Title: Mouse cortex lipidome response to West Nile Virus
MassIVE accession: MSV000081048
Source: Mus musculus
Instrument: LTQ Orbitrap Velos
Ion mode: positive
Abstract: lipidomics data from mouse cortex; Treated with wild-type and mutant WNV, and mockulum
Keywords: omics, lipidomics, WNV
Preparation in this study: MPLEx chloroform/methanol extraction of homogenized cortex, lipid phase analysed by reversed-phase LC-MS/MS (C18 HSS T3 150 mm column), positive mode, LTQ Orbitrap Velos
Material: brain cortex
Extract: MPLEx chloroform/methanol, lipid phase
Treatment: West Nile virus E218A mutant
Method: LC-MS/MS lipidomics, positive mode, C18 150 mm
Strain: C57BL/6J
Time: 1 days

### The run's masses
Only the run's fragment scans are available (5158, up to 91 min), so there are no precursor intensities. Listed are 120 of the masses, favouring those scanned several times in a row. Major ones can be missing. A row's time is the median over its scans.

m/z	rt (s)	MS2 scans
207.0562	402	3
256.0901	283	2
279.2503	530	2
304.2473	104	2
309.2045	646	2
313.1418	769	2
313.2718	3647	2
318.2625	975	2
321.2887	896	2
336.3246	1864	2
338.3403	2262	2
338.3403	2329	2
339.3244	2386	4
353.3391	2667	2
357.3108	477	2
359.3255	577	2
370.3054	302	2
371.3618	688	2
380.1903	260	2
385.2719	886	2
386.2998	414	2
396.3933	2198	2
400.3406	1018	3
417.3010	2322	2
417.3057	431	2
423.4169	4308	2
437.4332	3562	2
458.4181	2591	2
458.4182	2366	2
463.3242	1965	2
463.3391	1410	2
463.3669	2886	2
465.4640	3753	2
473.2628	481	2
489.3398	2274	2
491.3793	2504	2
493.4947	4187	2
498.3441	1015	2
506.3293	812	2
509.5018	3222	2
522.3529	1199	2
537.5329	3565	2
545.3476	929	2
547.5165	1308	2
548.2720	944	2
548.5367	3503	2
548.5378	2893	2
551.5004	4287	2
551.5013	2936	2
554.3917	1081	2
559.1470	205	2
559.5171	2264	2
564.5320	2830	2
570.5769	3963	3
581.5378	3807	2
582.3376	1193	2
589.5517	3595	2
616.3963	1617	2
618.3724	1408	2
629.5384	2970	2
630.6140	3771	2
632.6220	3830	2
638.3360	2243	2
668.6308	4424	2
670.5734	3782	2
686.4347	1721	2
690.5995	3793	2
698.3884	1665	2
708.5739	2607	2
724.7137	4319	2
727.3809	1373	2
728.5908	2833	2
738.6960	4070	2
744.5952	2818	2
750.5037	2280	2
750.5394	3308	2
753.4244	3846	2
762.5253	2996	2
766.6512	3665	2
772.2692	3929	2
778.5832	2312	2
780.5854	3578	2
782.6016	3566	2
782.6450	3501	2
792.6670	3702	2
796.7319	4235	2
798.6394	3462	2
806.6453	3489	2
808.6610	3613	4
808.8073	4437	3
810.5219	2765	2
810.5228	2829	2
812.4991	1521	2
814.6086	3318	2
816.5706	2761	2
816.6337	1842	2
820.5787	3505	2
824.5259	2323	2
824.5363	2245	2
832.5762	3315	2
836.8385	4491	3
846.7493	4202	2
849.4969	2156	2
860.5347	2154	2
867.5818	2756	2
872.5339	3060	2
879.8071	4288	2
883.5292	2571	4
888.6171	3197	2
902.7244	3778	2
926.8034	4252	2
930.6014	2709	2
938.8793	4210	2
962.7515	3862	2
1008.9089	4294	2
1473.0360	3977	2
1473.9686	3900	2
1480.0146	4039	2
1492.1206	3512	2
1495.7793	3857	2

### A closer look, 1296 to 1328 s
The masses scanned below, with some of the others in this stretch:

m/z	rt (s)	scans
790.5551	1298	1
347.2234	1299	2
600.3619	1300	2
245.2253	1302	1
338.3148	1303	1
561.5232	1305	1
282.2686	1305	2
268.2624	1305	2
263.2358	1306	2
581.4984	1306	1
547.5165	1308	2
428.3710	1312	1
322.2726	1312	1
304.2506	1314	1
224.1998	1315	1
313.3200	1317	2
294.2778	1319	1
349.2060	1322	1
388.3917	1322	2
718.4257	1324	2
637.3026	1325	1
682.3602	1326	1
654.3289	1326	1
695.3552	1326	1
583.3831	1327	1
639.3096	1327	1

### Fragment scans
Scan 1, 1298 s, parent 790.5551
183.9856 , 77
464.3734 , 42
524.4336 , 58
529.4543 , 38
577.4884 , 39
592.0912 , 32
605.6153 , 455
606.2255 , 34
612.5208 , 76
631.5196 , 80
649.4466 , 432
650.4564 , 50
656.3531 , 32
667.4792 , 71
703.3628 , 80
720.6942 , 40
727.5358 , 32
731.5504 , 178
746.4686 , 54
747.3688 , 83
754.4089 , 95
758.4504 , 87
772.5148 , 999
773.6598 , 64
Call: Best ion formula, uncertain: C42H81NO10P+. A better scan would help confirm this.

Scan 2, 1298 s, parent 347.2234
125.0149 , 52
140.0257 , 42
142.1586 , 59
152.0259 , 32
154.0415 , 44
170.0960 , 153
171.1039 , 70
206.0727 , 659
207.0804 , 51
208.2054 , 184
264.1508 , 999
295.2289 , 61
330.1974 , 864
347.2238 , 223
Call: Best ion formula, uncertain: C21H32ClN2+. Estimated probability 0.66.
Assigned peaks:
- 125.0149 C7H6Cl+
- 140.0257 C7H7ClN+
- 142.1586 C9H20N+
- 154.0415 C8H9ClN+
- 170.0960 C12H12N+
- 206.0727 C12H13ClN+
- 208.2054 C14H26N+
- 264.1508 C16H23ClN+ loss of C5H9N
- 330.1974 C21H29ClN+ loss of NH3
- 347.2238 C21H32ClN2+ precursor

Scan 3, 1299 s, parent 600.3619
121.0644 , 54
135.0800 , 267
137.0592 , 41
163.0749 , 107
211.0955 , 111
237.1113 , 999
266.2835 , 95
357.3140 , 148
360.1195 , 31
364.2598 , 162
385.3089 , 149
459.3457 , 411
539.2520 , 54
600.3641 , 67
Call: phosphatidylethanolamine; PE 26:4; C31H54NO8P; [M+H]+. Sum composition; the individual chains are not resolved.
Assigned peaks:
- 121.0644 C8H9O+
- 135.0800 C9H11O+
- 137.0592 C8H9O2+
- 163.0749 C10H11O2+
- 211.0955 C11H15O4+
- 237.1113 C13H17O4+
- 266.2835 C18H36N+
- 357.3140 C25H41O+
- 364.2598 C18H39NO4P+
- 385.3089 C26H41O2+
- 459.3457 C29H47O4+
- 600.3641 C31H55NO8P+ precursor

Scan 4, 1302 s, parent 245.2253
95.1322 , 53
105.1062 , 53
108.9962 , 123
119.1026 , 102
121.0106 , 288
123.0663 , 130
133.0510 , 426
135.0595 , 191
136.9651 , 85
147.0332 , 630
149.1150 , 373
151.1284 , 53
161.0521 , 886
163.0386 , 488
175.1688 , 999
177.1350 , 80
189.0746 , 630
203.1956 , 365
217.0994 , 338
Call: The ion is C18H29+. A better scan would help confirm this. Much of the strong signal is not assigned to this ion.

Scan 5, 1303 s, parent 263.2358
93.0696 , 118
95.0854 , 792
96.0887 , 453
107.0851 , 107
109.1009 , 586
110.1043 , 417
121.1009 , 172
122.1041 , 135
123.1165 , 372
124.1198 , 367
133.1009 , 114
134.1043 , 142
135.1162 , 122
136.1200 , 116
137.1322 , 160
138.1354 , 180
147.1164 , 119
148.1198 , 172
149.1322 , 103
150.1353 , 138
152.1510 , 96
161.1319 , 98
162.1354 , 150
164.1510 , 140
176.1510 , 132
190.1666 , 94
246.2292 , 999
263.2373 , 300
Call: The ion is C18H31O+. Much of the strong signal is not assigned to this ion.

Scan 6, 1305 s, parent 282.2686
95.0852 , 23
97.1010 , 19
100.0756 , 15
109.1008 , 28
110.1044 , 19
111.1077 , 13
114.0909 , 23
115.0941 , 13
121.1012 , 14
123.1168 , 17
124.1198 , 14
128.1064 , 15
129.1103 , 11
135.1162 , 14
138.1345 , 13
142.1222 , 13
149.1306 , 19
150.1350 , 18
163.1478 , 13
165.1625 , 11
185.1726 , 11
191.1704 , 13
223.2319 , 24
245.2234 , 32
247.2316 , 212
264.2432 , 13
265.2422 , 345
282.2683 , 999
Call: Best ion formula, uncertain: C18H34NO+. What was isolated is the M+2 isotope of that ion.

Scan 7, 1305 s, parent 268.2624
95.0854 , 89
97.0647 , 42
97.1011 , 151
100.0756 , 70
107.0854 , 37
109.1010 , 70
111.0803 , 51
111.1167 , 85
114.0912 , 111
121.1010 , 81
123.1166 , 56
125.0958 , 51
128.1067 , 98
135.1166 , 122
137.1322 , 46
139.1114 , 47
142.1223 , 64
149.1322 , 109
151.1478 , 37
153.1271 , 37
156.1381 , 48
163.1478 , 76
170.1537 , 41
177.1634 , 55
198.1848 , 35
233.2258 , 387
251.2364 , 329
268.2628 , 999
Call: A weak lead: FA 17:1 amide, C17H33NO, [M+H]+. Estimated probability 0.54.
Assigned peaks:
- 95.0854 C7H11+
- 97.0647 C6H9O+
- 97.1011 C7H13+
- 100.0756 C5H10NO+
- 107.0854 C8H11+
- 109.1010 C8H13+
- 111.0803 C7H11O+
- 111.1167 C8H15+
- 114.0912 C6H12NO+
- 121.1010 C9H13+
- 123.1166 C9H15+
- 125.0958 C8H13O+
- 128.1067 C7H14NO+
- 135.1166 C10H15+
- 137.1322 C10H17+
- 139.1114 C9H15O+
- 142.1223 C8H16NO+
- 151.1478 C11H19+
- 153.1271 C10H17O+
- 156.1381 C9H18NO+
- 170.1537 C10H20NO+ loss of C7H14
- 198.1848 C12H24NO+ loss of C5H10
- 233.2258 C17H29+ loss of H2O + NH3
- 251.2364 C17H31O+ loss of NH3
- 268.2628 C17H34NO+ precursor

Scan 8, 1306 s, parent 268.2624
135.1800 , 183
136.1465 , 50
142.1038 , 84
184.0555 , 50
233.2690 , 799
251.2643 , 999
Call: The ion is C17H34NO+. A better scan would help confirm this. Much of the strong signal is not assigned to this ion.

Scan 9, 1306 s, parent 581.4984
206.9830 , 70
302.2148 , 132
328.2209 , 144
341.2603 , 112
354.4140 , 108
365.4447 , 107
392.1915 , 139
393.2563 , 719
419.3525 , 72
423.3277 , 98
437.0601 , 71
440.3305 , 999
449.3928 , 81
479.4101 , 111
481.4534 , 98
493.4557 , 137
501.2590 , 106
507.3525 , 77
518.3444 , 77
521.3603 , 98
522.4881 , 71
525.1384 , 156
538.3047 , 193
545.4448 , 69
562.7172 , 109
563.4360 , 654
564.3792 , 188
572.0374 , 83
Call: Best ion formula, uncertain: C36H66N2NaO2+. This ion alone may not settle the call.

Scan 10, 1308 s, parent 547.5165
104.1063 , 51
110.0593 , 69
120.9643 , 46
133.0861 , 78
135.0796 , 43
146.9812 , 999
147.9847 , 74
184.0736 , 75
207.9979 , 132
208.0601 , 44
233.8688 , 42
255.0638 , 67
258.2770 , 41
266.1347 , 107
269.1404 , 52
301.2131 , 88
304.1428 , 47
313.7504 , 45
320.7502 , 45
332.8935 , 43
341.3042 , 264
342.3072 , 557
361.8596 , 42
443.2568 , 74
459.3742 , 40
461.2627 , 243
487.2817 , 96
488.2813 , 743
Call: By mass alone: 133.0861 C6H13O3+, 104.1063 C5H14NO+.

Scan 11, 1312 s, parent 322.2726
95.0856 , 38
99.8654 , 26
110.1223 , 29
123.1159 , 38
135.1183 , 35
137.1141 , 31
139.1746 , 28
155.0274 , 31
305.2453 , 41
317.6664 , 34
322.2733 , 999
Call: The ion is C20H36NO2+.

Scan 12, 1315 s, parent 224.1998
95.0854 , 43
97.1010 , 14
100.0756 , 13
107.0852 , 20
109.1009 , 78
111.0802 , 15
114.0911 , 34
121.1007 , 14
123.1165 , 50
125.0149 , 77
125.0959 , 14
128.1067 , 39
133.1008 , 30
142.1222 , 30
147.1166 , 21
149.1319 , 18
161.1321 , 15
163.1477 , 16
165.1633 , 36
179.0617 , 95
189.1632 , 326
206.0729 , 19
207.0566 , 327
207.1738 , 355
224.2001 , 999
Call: Best ion formula, uncertain: C14H26NO+. Estimated probability 0.70.
Assigned peaks:
- 95.0854 C7H11+
- 97.1010 C7H13+
- 107.0852 C8H11+
- 109.1009 C8H13+
- 111.0802 C7H11O+
- 114.0911 C6H12NO+
- 123.1165 C9H15+
- 128.1067 C7H14NO+ loss of C7H12
- 142.1222 C8H16NO+ loss of C6H10
- 147.1166 C11H15+
- 149.1319 C11H17+ loss of C3H9NO
- 161.1321 C12H17+
- 163.1477 C12H19+ loss of C2H7NO
- 165.1633 C12H21+ loss of C2H5NO
- 189.1632 C14H21+ loss of H2O + NH3
- 207.1738 C14H23O+ loss of NH3
- 224.2001 C14H26NO+ precursor

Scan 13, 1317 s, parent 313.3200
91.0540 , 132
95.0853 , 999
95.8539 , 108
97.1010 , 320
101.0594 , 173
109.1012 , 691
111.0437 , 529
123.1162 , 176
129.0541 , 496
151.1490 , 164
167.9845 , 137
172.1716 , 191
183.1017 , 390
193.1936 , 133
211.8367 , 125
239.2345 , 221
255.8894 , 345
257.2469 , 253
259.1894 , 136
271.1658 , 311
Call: By mass alone: 109.1012 C8H13+, 97.1010 C7H13+, 95.0853 C7H11+, 91.0540 C7H7+.

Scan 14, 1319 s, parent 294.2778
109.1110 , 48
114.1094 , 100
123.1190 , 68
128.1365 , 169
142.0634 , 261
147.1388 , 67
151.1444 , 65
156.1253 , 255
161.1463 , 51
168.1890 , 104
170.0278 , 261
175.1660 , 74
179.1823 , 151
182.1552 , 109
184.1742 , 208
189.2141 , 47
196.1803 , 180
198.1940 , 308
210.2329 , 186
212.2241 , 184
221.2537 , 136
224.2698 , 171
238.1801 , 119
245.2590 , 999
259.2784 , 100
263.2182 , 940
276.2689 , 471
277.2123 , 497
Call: Best ion formula, uncertain: C19H36NO+. Much of the strong signal is not assigned to this ion.

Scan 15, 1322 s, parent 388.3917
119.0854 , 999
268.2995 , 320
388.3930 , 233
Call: The ion is C27H50N+. Estimated probability 1.00.
Assigned peaks:
- 119.0854 C9H11+
- 268.2995 C18H38N+
- 388.3930 C27H50N+ precursor

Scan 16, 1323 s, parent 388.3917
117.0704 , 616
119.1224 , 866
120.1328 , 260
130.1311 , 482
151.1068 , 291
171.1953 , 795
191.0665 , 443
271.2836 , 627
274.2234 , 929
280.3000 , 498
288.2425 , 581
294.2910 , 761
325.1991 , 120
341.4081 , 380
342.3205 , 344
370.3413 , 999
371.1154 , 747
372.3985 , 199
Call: Best ion formula, uncertain: C27H50N+.

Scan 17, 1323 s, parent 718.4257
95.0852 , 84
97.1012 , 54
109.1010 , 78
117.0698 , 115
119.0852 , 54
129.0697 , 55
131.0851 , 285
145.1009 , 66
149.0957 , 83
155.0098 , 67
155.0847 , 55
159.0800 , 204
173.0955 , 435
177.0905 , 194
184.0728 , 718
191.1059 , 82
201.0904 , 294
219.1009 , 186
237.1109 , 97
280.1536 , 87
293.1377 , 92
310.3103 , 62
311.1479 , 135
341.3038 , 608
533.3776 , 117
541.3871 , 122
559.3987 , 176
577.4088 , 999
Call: Best ion formula, uncertain: C36H65NO11P+. Estimated probability 0.89. Likely class: Glycerophospholipids.
Assigned peaks:
- 95.0852 C7H11+
- 97.1012 C7H13+
- 109.1010 C8H13+
- 117.0698 C9H9+
- 119.0852 C9H11+
- 129.0697 C10H9+
- 131.0851 C10H11+
- 145.1009 C11H13+
- 149.0957 C10H13O+
- 155.0098 C3H8O5P+
- 155.0847 C12H11+
- 159.0800 C11H11O+
- 173.0955 C12H13O+
- 177.0905 C11H13O2+
- 184.0728 C5H15NO4P+
- 191.1059 C12H15O2+
- 201.0904 C13H13O2+
- 219.1009 C13H15O3+
- 237.1109 C13H17O4+
- 280.1536 C15H22NO4+
- 293.1377 C16H21O5+
- 310.3103 C20H40NO+
- 311.1479 C16H23O6+
- 341.3038 C21H41O3+
- 577.4088 C34H57O7+

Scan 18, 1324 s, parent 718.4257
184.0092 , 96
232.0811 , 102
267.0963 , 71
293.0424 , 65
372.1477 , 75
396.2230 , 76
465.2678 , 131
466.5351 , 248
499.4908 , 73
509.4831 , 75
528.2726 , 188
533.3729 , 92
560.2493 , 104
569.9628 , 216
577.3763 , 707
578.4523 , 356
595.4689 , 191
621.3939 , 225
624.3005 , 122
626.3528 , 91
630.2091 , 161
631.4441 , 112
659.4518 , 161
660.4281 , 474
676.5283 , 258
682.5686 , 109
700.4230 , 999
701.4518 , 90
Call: Best ion formula, uncertain: C36H65NO11P+. A better scan would help confirm this.

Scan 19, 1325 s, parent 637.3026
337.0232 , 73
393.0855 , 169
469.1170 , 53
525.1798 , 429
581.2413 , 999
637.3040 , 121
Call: Neutral losses: C4H8 to 581.2413. Candidate ion formulas, none certain: C27H50NaO15+, score 0.37.

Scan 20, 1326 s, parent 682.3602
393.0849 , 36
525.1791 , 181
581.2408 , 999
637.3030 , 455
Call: Neutral losses: C2H7N to 637.3030. Candidate ion formulas, none certain: C31H56NO15+, score 0.51. Assuming C31H56NO15+: fragment formulas: 637.3030 C29H49O15+, 581.2408 C25H41O15+, 525.1791 C21H33O15+.

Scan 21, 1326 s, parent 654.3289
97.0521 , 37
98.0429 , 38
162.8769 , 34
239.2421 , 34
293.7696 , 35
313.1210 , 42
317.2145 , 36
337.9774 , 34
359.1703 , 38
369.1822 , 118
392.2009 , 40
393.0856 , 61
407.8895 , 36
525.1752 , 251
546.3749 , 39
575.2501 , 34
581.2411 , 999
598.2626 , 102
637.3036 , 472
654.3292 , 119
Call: Best ion formula, uncertain: C33H54NO8P2+. Estimated probability 0.58.
Assigned peaks:
- 313.1210 C22H17O2+
- 369.1822 C19H30O5P+
- 393.0856 C15H23O8P2+
- 581.2411 C29H43O8P2+ loss of C4H11N
- 637.3036 C33H51O8P2+ loss of NH3
- 654.3292 C33H54NO8P2+ precursor
Possible structures for C33H50O8P2 [M+NH4]+ (probability):
- 0.33 CC(C)(C)c1ccc(OP2(=O)OCC3(CO2)COP(=O)(Oc2ccc(C(C)(C)C)cc2C(C)(C)C)OC3)c(C(C)(C)C)c1
- 0.67 other

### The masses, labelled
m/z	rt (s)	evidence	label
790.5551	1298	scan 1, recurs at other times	tentatively C42H81NO10P+ (perhaps background, or a peak's tail)
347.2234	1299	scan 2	tentatively C21H32ClN2+
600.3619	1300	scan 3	PE 26:4, C31H54NO8P [M+H]+
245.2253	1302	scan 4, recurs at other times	probably C18H29+ (the spectrum may be mixed) (perhaps background, or a peak's tail)
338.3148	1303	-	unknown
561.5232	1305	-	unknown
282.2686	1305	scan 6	perhaps an isotope peak of C18H34NO+
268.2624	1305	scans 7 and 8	tentatively FA 17:1 amide, C17H33NO [M+H]+, usually a lab contaminant
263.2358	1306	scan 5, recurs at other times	probably C18H31O+ (the spectrum may be mixed) (perhaps background, or a peak's tail)
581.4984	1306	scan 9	tentatively C36H66N2NaO2+
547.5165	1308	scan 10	unknown
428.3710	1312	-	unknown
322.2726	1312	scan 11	probably C20H36NO2+
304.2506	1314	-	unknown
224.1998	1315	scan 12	tentatively C14H26NO+
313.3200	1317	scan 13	unknown
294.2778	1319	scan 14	tentatively C19H36NO+ (the spectrum may be mixed)
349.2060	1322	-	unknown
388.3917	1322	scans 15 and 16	C27H50N+
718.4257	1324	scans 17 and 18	tentatively C36H65NO11P+
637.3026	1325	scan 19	unknown
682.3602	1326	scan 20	unknown
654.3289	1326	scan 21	tentatively C33H54NO8P2+
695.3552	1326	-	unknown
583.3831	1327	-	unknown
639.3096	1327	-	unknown